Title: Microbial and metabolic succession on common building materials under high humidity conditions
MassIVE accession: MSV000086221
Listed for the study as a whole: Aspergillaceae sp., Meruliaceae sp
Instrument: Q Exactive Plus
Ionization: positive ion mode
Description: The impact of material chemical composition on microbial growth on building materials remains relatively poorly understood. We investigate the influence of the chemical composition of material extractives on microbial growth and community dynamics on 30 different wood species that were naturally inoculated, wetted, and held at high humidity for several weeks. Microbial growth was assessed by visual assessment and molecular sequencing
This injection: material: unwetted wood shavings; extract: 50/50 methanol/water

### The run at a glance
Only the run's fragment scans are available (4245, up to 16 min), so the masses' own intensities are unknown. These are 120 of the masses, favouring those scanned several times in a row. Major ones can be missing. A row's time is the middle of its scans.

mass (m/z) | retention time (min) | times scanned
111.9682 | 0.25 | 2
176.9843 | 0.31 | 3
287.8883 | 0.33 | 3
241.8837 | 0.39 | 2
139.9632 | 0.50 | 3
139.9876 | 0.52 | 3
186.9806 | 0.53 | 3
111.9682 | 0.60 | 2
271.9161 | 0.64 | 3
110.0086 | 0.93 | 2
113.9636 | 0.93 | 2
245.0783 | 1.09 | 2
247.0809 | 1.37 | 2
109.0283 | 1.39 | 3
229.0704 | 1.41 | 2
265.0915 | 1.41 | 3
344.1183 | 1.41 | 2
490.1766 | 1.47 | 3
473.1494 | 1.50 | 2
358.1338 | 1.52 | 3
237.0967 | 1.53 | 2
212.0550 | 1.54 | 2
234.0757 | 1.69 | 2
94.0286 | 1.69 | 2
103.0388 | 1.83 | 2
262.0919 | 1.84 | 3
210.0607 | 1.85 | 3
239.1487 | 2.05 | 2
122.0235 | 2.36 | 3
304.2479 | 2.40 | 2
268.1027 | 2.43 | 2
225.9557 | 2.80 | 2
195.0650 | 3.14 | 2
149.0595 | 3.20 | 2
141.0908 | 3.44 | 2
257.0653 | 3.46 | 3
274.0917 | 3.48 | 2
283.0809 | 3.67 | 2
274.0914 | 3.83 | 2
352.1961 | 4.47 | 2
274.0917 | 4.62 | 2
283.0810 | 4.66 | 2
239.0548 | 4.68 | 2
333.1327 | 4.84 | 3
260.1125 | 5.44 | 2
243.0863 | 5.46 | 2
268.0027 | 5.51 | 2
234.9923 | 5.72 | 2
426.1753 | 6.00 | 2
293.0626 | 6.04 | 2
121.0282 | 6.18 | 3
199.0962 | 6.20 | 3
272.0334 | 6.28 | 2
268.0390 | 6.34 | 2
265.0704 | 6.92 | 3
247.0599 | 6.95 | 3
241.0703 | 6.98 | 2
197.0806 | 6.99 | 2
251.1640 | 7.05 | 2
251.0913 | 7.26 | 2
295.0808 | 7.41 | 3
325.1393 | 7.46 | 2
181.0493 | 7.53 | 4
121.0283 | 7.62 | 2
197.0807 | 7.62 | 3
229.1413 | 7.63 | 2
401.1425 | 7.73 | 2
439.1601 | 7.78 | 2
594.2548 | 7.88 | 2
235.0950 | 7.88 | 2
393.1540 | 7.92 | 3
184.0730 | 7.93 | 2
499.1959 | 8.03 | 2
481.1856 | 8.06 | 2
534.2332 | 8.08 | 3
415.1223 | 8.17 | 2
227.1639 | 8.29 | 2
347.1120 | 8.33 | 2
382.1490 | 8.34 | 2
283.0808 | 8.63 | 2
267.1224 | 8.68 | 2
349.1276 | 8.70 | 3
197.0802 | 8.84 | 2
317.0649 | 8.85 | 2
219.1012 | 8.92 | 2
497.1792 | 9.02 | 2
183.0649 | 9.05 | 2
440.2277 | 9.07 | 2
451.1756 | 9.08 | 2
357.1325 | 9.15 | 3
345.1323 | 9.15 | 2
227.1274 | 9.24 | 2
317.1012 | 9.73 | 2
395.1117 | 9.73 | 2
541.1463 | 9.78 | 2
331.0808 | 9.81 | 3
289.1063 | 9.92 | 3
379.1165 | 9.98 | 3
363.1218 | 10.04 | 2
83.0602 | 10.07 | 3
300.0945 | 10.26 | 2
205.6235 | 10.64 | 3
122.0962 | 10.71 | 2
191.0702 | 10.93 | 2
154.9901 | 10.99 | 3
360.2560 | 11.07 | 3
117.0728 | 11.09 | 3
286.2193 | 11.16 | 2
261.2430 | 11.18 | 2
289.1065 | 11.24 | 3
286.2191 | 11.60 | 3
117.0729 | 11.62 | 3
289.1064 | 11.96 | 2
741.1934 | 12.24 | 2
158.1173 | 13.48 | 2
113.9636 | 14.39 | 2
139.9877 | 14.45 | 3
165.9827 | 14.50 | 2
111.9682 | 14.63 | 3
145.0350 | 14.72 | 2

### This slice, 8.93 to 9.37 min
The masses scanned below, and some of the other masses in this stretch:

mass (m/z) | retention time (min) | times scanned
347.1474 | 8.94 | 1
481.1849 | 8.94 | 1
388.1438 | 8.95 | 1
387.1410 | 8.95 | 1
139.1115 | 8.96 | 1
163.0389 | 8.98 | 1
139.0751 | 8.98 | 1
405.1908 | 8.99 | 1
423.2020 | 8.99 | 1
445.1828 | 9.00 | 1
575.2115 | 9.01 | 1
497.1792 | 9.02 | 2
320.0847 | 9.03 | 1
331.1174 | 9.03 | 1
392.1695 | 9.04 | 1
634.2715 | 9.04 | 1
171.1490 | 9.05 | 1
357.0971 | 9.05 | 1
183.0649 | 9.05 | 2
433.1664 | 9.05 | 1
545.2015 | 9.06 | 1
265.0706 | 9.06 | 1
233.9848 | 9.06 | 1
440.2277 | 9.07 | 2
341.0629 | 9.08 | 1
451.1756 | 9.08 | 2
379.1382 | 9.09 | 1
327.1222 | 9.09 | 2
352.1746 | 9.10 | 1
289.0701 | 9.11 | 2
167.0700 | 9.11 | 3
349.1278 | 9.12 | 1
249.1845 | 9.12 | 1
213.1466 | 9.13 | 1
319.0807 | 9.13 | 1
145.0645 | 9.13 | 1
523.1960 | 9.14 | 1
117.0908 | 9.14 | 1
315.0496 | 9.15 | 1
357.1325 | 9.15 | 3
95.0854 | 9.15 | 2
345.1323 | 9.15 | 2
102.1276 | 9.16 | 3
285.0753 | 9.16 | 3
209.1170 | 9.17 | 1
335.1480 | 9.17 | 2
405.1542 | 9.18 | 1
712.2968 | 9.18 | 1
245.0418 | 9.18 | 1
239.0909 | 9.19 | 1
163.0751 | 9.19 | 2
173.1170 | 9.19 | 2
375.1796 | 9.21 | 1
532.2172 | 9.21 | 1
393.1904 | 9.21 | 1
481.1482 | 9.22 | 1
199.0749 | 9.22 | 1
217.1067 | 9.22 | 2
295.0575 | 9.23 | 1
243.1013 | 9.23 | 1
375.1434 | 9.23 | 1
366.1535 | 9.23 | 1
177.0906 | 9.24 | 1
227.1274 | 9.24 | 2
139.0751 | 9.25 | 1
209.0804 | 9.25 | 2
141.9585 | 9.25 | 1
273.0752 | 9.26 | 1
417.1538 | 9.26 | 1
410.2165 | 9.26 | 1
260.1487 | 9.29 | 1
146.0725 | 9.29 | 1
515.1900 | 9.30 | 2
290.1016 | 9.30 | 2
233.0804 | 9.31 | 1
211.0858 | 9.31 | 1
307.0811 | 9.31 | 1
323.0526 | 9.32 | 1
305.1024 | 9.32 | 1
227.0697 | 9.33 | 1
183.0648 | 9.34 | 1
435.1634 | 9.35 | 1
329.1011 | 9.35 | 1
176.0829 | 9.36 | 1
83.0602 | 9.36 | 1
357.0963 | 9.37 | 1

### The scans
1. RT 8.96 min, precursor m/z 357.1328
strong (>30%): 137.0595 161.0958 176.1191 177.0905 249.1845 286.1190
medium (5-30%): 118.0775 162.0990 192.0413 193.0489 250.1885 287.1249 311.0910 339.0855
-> C20H21O6+; most likely C20H20O6 as [M+H]+. No structure assigned.
Structure candidates, most likely first:
  Conidendrin, COc1cc(C2c3cc(O)c(OC)cc3CC3C(=O)OCC32)ccc1O as [M+H]+, p=0.40
  Acutissimalignan b, COc1cc(C=C2C(=O)OCC2Cc2ccc(O)c(OC)c2)ccc1O as [M+H]+, p=0.06
  Hydroxymatairesinol, COc1cc(CC2C(=O)OCC2C(O)c2ccc(O)c(OC)c2)ccc1O as [M+H-H2O]+, p=0.05
  Pluviatolide, COc1cc(CC2C(=O)OCC2Cc2ccc3c(c2)OCO3)ccc1O as [M+H]+, p=0.04
  Balanophonin, COc1cc(C2Oc3c(OC)cc(C=CC=O)cc3C2CO)ccc1O as [M+H]+, p=0.03
  something else, p=0.42
Peak assignments:
  118.0775 C9H10+•
  137.0595 C8H9O2+
  161.0958 C11H13O+
  176.1191 C12H16O+•
  177.0905 C11H13O2+
  192.0413 C10H8O4+•
  193.0489 C10H9O4+
  286.1190 C17H18O4+•
  311.0910 C18H15O5+

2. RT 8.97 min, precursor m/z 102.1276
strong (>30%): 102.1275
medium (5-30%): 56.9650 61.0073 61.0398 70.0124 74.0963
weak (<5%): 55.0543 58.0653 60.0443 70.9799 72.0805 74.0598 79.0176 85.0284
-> Composition C6H16N+; not identified further.

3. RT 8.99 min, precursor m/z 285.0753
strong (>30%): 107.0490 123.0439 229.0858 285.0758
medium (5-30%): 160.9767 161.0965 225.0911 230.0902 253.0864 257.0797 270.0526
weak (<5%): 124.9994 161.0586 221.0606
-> C16H13O5+; most likely C16H12O5 as [M+H]+. No structure assigned.
Peak assignments:
  107.0490 C7H7O+
  123.0439 C7H7O2+
  161.0586 C10H9O2+
  221.0606 C15H9O2+
  229.0858 C14H13O3+
  257.0797 C15H13O4+
  270.0526 C15H10O5+•
  285.0758 C16H13O5+ precursor

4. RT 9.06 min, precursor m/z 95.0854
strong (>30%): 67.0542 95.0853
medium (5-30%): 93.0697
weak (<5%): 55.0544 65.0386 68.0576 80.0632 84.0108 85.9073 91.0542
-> Composition C7H11+; not identified further.
Peak assignments:
  55.0544 C4H7+
  67.0542 C5H7+
  95.0853 C7H11+ precursor

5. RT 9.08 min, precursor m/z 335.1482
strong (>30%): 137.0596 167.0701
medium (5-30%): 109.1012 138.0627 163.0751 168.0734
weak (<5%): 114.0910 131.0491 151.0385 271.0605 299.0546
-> C18H23O6+; most likely C18H22O6 as [M+H]+. No structure assigned.
Structure candidates for C18H22O6 [M+H]+, most likely first:
  COc1cc(O)c(CC(O)Cc2ccc(O)c(OC)c2)c(OC)c1, p=0.10
  something else, p=0.90
Peak assignments:
  109.1012 C8H13+
  137.0596 C8H9O2+
  163.0751 C10H11O2+
  167.0701 C9H11O3+

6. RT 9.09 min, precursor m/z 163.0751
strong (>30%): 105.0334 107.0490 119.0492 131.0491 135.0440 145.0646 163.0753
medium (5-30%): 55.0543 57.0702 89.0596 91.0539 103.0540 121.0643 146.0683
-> Composition C10H11O2+; not identified further.
Peak assignments:
  55.0543 C4H7+
  91.0539 C7H7+
  103.0540 C8H7+
  105.0334 C7H5O+
  107.0490 C7H7O+
  119.0492 C8H7O+
  121.0643 C8H9O+
  131.0491 C9H7O+
  135.0440 C8H7O2+
  145.0646 C10H9O+
  163.0753 C10H11O2+ precursor

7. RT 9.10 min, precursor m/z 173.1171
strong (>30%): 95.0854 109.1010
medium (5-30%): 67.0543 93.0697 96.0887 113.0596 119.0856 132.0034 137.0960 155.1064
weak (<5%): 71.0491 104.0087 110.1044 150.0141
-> C9H17O3+; most likely C9H16O3 as [M+H]+. No structure assigned.
Peak assignments:
  67.0543 C5H7+
  71.0491 C4H7O+
  93.0697 C7H9+
  95.0854 C7H11+
  109.1010 C8H13+
  113.0596 C6H9O2+
  119.0856 C9H11+
  137.0960 C9H13O+
  155.1064 C9H15O2+

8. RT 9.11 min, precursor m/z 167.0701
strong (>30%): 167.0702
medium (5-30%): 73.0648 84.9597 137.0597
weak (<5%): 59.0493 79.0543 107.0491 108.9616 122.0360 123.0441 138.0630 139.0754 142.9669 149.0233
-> C9H11O3+; most likely C9H10O3 as [M+H]+. No structure assigned.
Peak assignments:
  59.0493 C3H7O+
  79.0543 C6H7+
  107.0491 C7H7O+
  123.0441 C7H7O2+
  137.0597 C8H9O2+
  139.0754 C8H11O2+
  167.0702 C9H11O3+ precursor

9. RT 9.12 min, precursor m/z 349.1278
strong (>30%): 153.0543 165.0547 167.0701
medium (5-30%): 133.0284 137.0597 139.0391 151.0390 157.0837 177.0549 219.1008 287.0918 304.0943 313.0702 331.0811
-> C18H21O7+; most likely C18H20O7 as [M+H]+. No structure assigned.
Peak assignments:
  133.0284 C8H5O2+
  137.0597 C8H9O2+
  139.0391 C7H7O3+
  151.0390 C8H7O3+
  153.0543 C8H9O3+
  165.0547 C9H9O3+
  167.0701 C9H11O3+
  177.0549 C10H9O3+
  219.1008 C13H15O3+
  287.0918 C16H15O5+
  304.0943 C16H16O6+•

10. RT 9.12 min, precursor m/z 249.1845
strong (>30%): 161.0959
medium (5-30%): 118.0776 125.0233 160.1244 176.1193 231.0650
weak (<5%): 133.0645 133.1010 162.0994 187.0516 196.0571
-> C16H25O2+; most likely C16H24O2 as [M+H]+. No structure assigned.
Peak assignments:
  118.0776 C9H10+•
  161.0959 C11H13O+

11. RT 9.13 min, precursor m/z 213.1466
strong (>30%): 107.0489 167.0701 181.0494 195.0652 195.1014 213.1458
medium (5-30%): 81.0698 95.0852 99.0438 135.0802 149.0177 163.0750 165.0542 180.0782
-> Best ion formula, uncertain: C10H22NaO3+. This ion alone may not settle the call. Much of the strong signal is not assigned to this ion.

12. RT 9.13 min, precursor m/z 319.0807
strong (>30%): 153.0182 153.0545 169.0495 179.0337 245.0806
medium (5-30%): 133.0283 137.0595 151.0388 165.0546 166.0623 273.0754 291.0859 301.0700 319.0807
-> C16H15O7+; most likely C16H14O7 as [M+H]+. No structure assigned.
Peak assignments:
  133.0283 C8H5O2+
  137.0595 C8H9O2+
  151.0388 C8H7O3+
  153.0182 C7H5O4+
  153.0545 C8H9O3+
  165.0546 C9H9O3+
  166.0623 C9H10O3+•
  169.0495 C8H9O4+
  179.0337 C9H7O4+
  245.0806 C14H13O4+
  273.0754 C15H13O5+
  291.0859 C15H15O6+
  301.0700 C16H13O6+
  319.0807 C16H15O7+ precursor

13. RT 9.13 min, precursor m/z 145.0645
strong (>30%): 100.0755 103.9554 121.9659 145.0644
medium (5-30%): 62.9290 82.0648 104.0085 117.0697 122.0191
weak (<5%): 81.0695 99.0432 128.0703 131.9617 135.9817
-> Best ion formula, uncertain: C10H9O+. This spectrum alone may not be enough to confirm it. Much of the strong signal is not assigned to this ion.

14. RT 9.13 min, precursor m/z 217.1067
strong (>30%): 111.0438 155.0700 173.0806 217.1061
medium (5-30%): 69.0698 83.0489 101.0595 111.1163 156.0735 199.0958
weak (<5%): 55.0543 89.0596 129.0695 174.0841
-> Tentatively Lactone G (AA-DEG), O=C1CCCCC(=O)OCCOCCO1 (C10H16O5, [M+H]+).
Structure candidates for C10H16O5 [M+H]+, most likely first:
  Lactone G (AA-DEG), O=C1CCCCC(=O)OCCOCCO1, p=0.62
  something else, p=0.38
Peak assignments:
  69.0698 C5H9+
  83.0489 C5H7O+
  89.0596 C4H9O2+
  101.0595 C5H9O2+
  111.0438 C6H7O2+
  111.1163 C8H15+
  155.0700 C8H11O3+
  173.0806 C8H13O4+
  199.0958 C10H15O4+
  217.1061 C10H17O5+ precursor

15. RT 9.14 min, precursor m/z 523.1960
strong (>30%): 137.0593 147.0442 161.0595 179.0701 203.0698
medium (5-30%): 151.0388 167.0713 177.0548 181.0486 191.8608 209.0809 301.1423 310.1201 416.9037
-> Composition C29H31O9+; not identified further. A better scan would help confirm this.
Peak assignments:
  137.0593 C8H9O2+
  147.0442 C9H7O2+
  151.0388 C8H7O3+
  161.0595 C10H9O2+
  177.0548 C10H9O3+
  179.0701 C10H11O3+
  181.0486 C9H9O4+
  203.0698 C12H11O3+
  209.0809 C11H13O4+
  301.1423 C18H21O4+

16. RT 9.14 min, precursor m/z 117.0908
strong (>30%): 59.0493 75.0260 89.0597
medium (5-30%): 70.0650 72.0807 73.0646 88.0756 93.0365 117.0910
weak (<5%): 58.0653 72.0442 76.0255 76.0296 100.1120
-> Mass differences fit C2H4 to 89.0597. Low-mass fragments fit 89.0597 C4H9O2+, 88.0756 C4H10NO+, 72.0807 C4H10N+, 70.0650 C4H8N+, 59.0493 C3H7O+. Possible markers: 89.0597 (polyethylene glycol unit). Formula: undetermined. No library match.

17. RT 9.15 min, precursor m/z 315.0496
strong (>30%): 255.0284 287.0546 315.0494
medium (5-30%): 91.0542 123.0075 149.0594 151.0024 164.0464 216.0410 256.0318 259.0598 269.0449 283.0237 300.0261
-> C16H11O7+; most likely C16H10O7 as [M+H]+. No structure assigned.
Peak assignments:
  259.0598 C14H11O5+
  269.0449 C15H9O5+
  287.0546 C15H11O6+
  300.0261 C15H8O7+•
  315.0494 C16H11O7+ precursor

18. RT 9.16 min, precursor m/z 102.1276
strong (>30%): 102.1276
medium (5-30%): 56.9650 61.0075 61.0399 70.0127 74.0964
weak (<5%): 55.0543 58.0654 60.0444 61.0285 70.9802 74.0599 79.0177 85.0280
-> Composition C6H16N+; not identified further.

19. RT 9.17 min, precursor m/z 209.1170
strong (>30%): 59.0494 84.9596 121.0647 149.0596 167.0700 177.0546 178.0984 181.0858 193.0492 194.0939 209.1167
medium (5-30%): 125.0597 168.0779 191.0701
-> Composition C12H17O3+; not identified further.
Peak assignments:
  59.0494 C3H7O+
  121.0647 C8H9O+
  125.0597 C7H9O2+
  149.0596 C9H9O2+
  167.0700 C9H11O3+
  168.0779 C9H12O3+•
  178.0984 C11H14O2+•
  181.0858 C10H13O3+
  194.0939 C11H14O3+•
  209.1167 C12H17O3+ precursor

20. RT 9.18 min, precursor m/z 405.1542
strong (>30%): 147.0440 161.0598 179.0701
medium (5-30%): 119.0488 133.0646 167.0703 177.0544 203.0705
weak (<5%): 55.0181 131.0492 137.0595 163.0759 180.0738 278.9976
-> C21H25O8+; most likely C21H24O8 as [M+H]+. No structure assigned.
Peak assignments:
  119.0488 C8H7O+
  133.0646 C9H9O+
  147.0440 C9H7O2+
  161.0598 C10H9O2+
  167.0703 C9H11O3+
  177.0544 C10H9O3+
  179.0701 C10H11O3+
  203.0705 C12H11O3+

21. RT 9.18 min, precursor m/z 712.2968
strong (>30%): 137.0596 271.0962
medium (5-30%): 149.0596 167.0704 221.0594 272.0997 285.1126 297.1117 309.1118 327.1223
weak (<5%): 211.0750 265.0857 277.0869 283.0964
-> C37H46NO13+; most likely C37H42O13 as [M+NH4]+. No structure assigned.
Peak assignments:
  137.0596 C8H9O2+
  149.0596 C9H9O2+
  167.0704 C9H11O3+
  211.0750 C14H11O2+
  221.0594 C15H9O2+
  271.0962 C16H15O4+
  285.1126 C17H17O4+
  297.1117 C18H17O4+
  309.1118 C19H17O4+
  327.1223 C19H19O5+

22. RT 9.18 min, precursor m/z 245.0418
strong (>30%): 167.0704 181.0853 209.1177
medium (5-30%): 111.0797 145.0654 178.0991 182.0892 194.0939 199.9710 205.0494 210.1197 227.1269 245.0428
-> Best ion formula, uncertain: C11H10NaO5+. This ion alone may not settle the call.

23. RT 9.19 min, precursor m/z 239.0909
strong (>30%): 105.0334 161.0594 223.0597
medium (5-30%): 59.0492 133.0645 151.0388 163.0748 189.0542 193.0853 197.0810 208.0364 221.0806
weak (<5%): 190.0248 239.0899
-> C12H15O5+; most likely C12H14O5 as [M+H]+. No structure assigned.
Peak assignments:
  59.0492 C3H7O+
  105.0334 C7H5O+
  133.0645 C9H9O+
  151.0388 C8H7O3+
  161.0594 C10H9O2+
  163.0748 C10H11O2+
  189.0542 C11H9O3+
  193.0853 C11H13O3+
  197.0810 C10H13O4+
  221.0806 C12H13O4+
  223.0597 C11H11O5+
  239.0899 C12H15O5+ precursor

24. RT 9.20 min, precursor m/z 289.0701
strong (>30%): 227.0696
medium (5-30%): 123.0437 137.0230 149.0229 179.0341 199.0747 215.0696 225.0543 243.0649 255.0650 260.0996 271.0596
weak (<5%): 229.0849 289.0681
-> C15H13O6+; most likely C15H12O6 as [M+H]+. No structure assigned.
Structure candidates for C15H12O6 [M+H]+, most likely first:
  Fustin, O=C1c2ccc(O)cc2OC(c2ccc(O)c(O)c2)C1O, p=0.44
  phenoxy radical VI, O=C1c2ccc(O)cc2OC1C(OO)c1ccc(O)cc1, p=0.08
  O=C(c1ccc(O)cc1O)C1OOC1c1ccc(O)cc1, p=0.03
  agnestin A, CC1=Cc2oc3cccc(O)c3c(=O)c2C(C(=O)O)C1O, p=0.03
  something else, p=0.42
Peak assignments:
  123.0437 C7H7O2+
  137.0230 C7H5O3+
  149.0229 C8H5O3+
  179.0341 C9H7O4+
  199.0747 C13H11O2+
  215.0696 C13H11O3+
  225.0543 C14H9O3+
  227.0696 C14H11O3+
  243.0649 C14H11O4+
  271.0596 C15H11O5+
  289.0681 C15H13O6+ precursor

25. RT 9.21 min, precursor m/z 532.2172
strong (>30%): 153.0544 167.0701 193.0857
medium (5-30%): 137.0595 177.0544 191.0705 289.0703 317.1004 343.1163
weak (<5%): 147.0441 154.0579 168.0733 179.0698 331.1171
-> Best ion formula, uncertain: C27H34NO10+. This ion alone may not settle the call.
Peak assignments:
  137.0595 C8H9O2+
  153.0544 C8H9O3+
  167.0701 C9H11O3+
  177.0544 C10H9O3+
  179.0698 C10H11O3+
  191.0705 C11H11O3+
  193.0857 C11H13O3+
  289.0703 C15H13O6+
  317.1004 C17H17O6+
  343.1163 C19H19O6+

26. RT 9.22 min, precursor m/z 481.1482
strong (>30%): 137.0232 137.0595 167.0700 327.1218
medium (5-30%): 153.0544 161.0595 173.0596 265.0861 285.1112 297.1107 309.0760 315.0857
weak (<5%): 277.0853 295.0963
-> C26H25O9+; most likely C26H24O9 as [M+H]+. No structure assigned. A better scan would help confirm this.
Peak assignments:
  137.0232 C7H5O3+
  137.0595 C8H9O2+
  153.0544 C8H9O3+
  161.0595 C10H9O2+
  167.0700 C9H11O3+
  173.0596 C11H9O2+
  265.0861 C17H13O3+
  277.0853 C18H13O3+
  285.1112 C17H17O4+
  295.0963 C18H15O4+
  297.1107 C18H17O4+
  309.0760 C18H13O5+
  315.0857 C17H15O6+
  327.1218 C19H19O5+

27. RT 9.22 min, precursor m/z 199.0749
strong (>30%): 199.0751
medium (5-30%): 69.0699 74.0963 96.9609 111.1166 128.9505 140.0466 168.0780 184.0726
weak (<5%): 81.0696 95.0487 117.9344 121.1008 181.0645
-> Mass differences fit H2O to 181.0645. Low-mass fragments fit 121.1008 C9H13+, 74.0963 C4H12N+, 69.0699 C5H9+. Formula: undetermined. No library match.

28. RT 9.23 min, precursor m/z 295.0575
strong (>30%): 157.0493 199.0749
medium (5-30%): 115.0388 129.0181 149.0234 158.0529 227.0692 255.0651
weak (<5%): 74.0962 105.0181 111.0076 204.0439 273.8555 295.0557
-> Best ion formula, uncertain: C15H12NaO5+.
Peak assignments:
  115.0388 C5H7O3+
  129.0181 C5H5O4+
  149.0234 C8H5O3+
  157.0493 C7H9O4+
  199.0749 C13H11O2+
  227.0692 C14H11O3+
  255.0651 C15H11O4+
  295.0557 C15H12NaO5+ precursor

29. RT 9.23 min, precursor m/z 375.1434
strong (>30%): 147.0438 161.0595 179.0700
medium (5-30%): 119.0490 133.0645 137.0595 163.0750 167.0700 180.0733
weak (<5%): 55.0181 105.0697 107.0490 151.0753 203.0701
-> C20H23O7+; most likely C20H22O7 as [M+H]+. No structure assigned.
Peak assignments:
  105.0697 C8H9+
  119.0490 C8H7O+
  133.0645 C9H9O+
  137.0595 C8H9O2+
  147.0438 C9H7O2+
  161.0595 C10H9O2+
  163.0750 C10H11O2+
  167.0700 C9H11O3+
  179.0700 C10H11O3+

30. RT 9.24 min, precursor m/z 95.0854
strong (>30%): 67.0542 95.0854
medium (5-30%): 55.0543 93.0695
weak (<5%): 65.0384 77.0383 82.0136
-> Composition C7H11+; not identified further.
Peak assignments:
  55.0543 C4H7+
  65.0384 C5H5+
  67.0542 C5H7+
  95.0854 C7H11+ precursor

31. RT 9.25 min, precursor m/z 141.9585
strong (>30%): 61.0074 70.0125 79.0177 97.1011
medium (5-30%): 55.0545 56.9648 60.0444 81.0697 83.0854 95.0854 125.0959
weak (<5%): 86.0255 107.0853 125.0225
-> Formula: undetermined. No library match.

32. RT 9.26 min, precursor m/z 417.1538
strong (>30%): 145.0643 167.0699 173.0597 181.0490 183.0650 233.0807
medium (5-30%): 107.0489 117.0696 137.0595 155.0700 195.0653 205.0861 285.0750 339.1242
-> C22H25O8+; most likely C22H24O8 as [M+H]+. No structure assigned.
Peak assignments:
  107.0489 C7H7O+
  117.0696 C9H9+
  137.0595 C8H9O2+
  145.0643 C10H9O+
  155.0700 C8H11O3+
  167.0699 C9H11O3+
  173.0597 C11H9O2+
  181.0490 C9H9O4+
  183.0650 C9H11O4+
  195.0653 C10H11O4+
  205.0861 C12H13O3+
  233.0807 C13H13O4+
  285.0750 C16H13O5+
  339.1242 C20H19O5+

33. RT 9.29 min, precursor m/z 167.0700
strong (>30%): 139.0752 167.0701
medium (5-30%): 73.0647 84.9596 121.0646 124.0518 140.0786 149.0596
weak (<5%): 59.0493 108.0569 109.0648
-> Composition C9H11O3+; not identified further. A better scan would help confirm this.
Peak assignments:
  121.0646 C8H9O+
  124.0518 C7H8O2+•
  139.0752 C8H11O2+
  149.0596 C9H9O2+
  167.0701 C9H11O3+ precursor

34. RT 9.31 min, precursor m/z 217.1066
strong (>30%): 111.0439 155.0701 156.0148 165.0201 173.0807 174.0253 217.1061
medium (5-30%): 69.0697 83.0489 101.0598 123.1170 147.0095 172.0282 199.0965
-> Best ion formula, uncertain: C9H14N4NaO+.

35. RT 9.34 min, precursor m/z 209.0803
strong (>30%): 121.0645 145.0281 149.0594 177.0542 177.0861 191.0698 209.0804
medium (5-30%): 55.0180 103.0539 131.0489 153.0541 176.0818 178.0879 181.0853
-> [M+H]+ of C11H12O4, probably Sinapaldehyde, COc1cc(C=CC=O)cc(OC)c1O. Likely class: Phenols.
Structure candidates for C11H12O4 [M+H]+, most likely first:
  Sinapaldehyde, COc1cc(C=CC=O)cc(OC)c1O, p=0.75
  something else, p=0.25
Peak assignments:
  55.0180 C3H3O+
  103.0539 C8H7+
  121.0645 C8H9O+
  131.0489 C9H7O+
  145.0281 C9H5O2+
  149.0594 C9H9O2+
  153.0541 C8H9O3+ (*c1cc(OC)c(O)c(OC)c1)
  177.0542 C10H9O3+ feruloyl acylium
  181.0853 C10H13O3+
  191.0698 C11H11O3+
  209.0804 C11H13O4+ precursor

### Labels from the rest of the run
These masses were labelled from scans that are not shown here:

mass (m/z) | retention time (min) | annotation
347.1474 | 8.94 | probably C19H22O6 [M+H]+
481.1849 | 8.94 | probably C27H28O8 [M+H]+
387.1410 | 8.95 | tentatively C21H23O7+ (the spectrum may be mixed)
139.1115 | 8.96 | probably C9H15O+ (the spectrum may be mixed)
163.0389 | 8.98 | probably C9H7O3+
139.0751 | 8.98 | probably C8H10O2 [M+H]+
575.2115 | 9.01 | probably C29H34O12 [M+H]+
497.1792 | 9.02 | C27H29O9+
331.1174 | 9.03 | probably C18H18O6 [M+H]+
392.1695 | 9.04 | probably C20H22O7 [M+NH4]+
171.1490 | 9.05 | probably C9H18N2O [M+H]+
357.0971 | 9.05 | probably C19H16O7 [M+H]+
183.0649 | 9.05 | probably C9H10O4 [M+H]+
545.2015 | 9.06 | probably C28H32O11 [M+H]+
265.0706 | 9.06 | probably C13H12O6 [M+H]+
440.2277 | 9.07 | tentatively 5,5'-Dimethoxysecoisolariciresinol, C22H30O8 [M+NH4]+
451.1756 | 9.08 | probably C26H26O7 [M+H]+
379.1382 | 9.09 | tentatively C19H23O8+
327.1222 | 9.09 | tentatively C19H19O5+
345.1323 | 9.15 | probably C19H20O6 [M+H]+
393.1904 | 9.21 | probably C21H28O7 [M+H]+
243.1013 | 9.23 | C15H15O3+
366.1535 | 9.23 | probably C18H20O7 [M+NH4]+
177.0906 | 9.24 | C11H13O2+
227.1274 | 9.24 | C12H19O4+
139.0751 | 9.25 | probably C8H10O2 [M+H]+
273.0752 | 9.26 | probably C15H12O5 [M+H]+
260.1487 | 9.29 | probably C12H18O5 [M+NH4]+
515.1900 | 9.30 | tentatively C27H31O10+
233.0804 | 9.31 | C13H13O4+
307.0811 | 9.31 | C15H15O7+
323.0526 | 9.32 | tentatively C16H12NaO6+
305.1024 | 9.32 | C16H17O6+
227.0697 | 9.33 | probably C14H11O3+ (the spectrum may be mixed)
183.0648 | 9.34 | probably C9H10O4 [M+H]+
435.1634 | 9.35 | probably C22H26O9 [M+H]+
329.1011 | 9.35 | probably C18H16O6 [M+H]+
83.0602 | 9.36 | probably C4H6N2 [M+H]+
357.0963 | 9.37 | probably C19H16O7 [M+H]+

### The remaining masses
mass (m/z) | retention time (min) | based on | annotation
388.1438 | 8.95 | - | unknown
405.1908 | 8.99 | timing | probably [M+H-H2O]+ of the molecule that gives 440.2277 (tentatively 5,5'-Dimethoxysecoisolariciresinol)
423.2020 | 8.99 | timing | probably [M+H]+ of the molecule that gives 440.2277 (tentatively 5,5'-Dimethoxysecoisolariciresinol)
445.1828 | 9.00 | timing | probably [M+Na]+ of the molecule that gives 440.2277 (tentatively 5,5'-Dimethoxysecoisolariciresinol)
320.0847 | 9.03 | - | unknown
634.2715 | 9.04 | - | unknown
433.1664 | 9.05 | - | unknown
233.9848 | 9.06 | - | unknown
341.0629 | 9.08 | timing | probably [M+Na]+ of the molecule that gives 319.0807 (C16H14O7)
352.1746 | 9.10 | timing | probably [M+NH4]+ of the molecule that gives 335.1480 (C18H22O6)
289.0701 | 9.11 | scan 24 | probably C15H12O6 [M+H]+
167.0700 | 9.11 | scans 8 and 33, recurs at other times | probably C9H10O3 [M+H]+ (perhaps background, or a peak's tail)
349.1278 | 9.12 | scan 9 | probably C18H20O7 [M+H]+
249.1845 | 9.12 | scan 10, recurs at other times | probably C16H24O2 [M+H]+ (perhaps background, or a peak's tail)
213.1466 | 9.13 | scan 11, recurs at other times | tentatively C10H22NaO3+ (the spectrum may be mixed) (perhaps background, or a peak's tail)
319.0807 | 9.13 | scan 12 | probably C16H14O7 [M+H]+
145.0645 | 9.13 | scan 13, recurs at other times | tentatively C10H9O+ (the spectrum may be mixed) (perhaps background, or a peak's tail)
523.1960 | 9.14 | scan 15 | probably C29H31O9+
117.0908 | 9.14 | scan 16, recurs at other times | unknown (perhaps background, or a peak's tail)
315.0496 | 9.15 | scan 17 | probably C16H10O7 [M+H]+
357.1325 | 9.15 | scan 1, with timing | probably C20H20O6 [M+H]+, though it may just be [M+Na]+ of the molecule that gives 335.1480 (C18H22O6)
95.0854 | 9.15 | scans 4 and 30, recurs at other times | C7H11+ (perhaps background, or a peak's tail)
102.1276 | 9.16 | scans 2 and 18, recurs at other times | probably C6H16N+ (perhaps background, or a peak's tail)
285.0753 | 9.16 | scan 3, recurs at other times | probably C16H12O5 [M+H]+ (perhaps background, or a peak's tail)
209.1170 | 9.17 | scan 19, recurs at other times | C12H17O3+ (perhaps background, or a peak's tail)
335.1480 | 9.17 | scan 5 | probably C18H22O6 [M+H]+
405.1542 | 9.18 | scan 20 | probably C21H24O8 [M+H]+
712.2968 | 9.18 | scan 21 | probably C37H42O13 [M+NH4]+
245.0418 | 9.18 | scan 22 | tentatively C11H10NaO5+
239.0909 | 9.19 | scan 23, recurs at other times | probably C12H14O5 [M+H]+ (perhaps background, or a peak's tail)
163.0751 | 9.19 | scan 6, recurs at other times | C10H11O2+ (perhaps background, or a peak's tail)
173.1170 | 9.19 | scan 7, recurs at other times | probably C9H16O3 [M+H]+ (perhaps background, or a peak's tail)
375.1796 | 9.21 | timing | probably [M+H-H2O]+ of the molecule that gives 393.1904 (C21H28O7)
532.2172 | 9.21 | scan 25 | tentatively C27H34NO10+
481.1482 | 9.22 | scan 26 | probably C26H24O9 [M+H]+
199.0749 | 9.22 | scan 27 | unknown
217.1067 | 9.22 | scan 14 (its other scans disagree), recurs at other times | tentatively Lactone G (AA-DEG), C10H16O5 [M+H]+, usually a lab contaminant (perhaps background, or a peak's tail)
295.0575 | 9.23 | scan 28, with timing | probably [M+Na]+ of the molecule that gives 273.0752 (C15H12O5)
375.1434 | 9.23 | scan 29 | probably C20H22O7 [M+H]+
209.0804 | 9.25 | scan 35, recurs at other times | likely Sinapaldehyde, C11H12O4 [M+H]+ (perhaps background, or a peak's tail)
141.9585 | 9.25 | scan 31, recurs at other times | unknown (perhaps background, or a peak's tail)
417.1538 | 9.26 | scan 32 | probably C22H24O8 [M+H]+
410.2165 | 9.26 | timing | probably [M+NH4]+ of the molecule that gives 393.1904 (C21H28O7)
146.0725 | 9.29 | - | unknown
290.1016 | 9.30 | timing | probably [M+NH4]+ of the molecule that gives 273.0752 (C15H12O5)
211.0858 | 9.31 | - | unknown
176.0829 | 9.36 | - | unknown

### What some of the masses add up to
- At 9.07 min, 4 masses probably come from one molecule, tentatively 5,5'-Dimethoxysecoisolariciresinol (C22H30O8): 440.2277 [M+NH4]+, 423.2020 [M+H]+, 445.1828 [M+Na]+ and 405.1908 [M+H-H2O]+.
- At 9.13 min, 2 masses probably come from one molecule, C16H14O7: 319.0807 [M+H]+ and 341.0629 [M+Na]+.
- At 9.17 min, 2 masses probably come from one molecule, C18H22O6: 335.1480 [M+H]+ and 352.1746 [M+NH4]+.
- At 9.21 min, 3 masses probably come from one molecule, C21H28O7: 393.1904 [M+H]+, 410.2165 [M+NH4]+ and 375.1796 [M+H-H2O]+.
- At 9.26 min, 3 masses probably come from one molecule, C15H12O5: 273.0752 [M+H]+, 295.0575 [M+Na]+ and 290.1016 [M+NH4]+.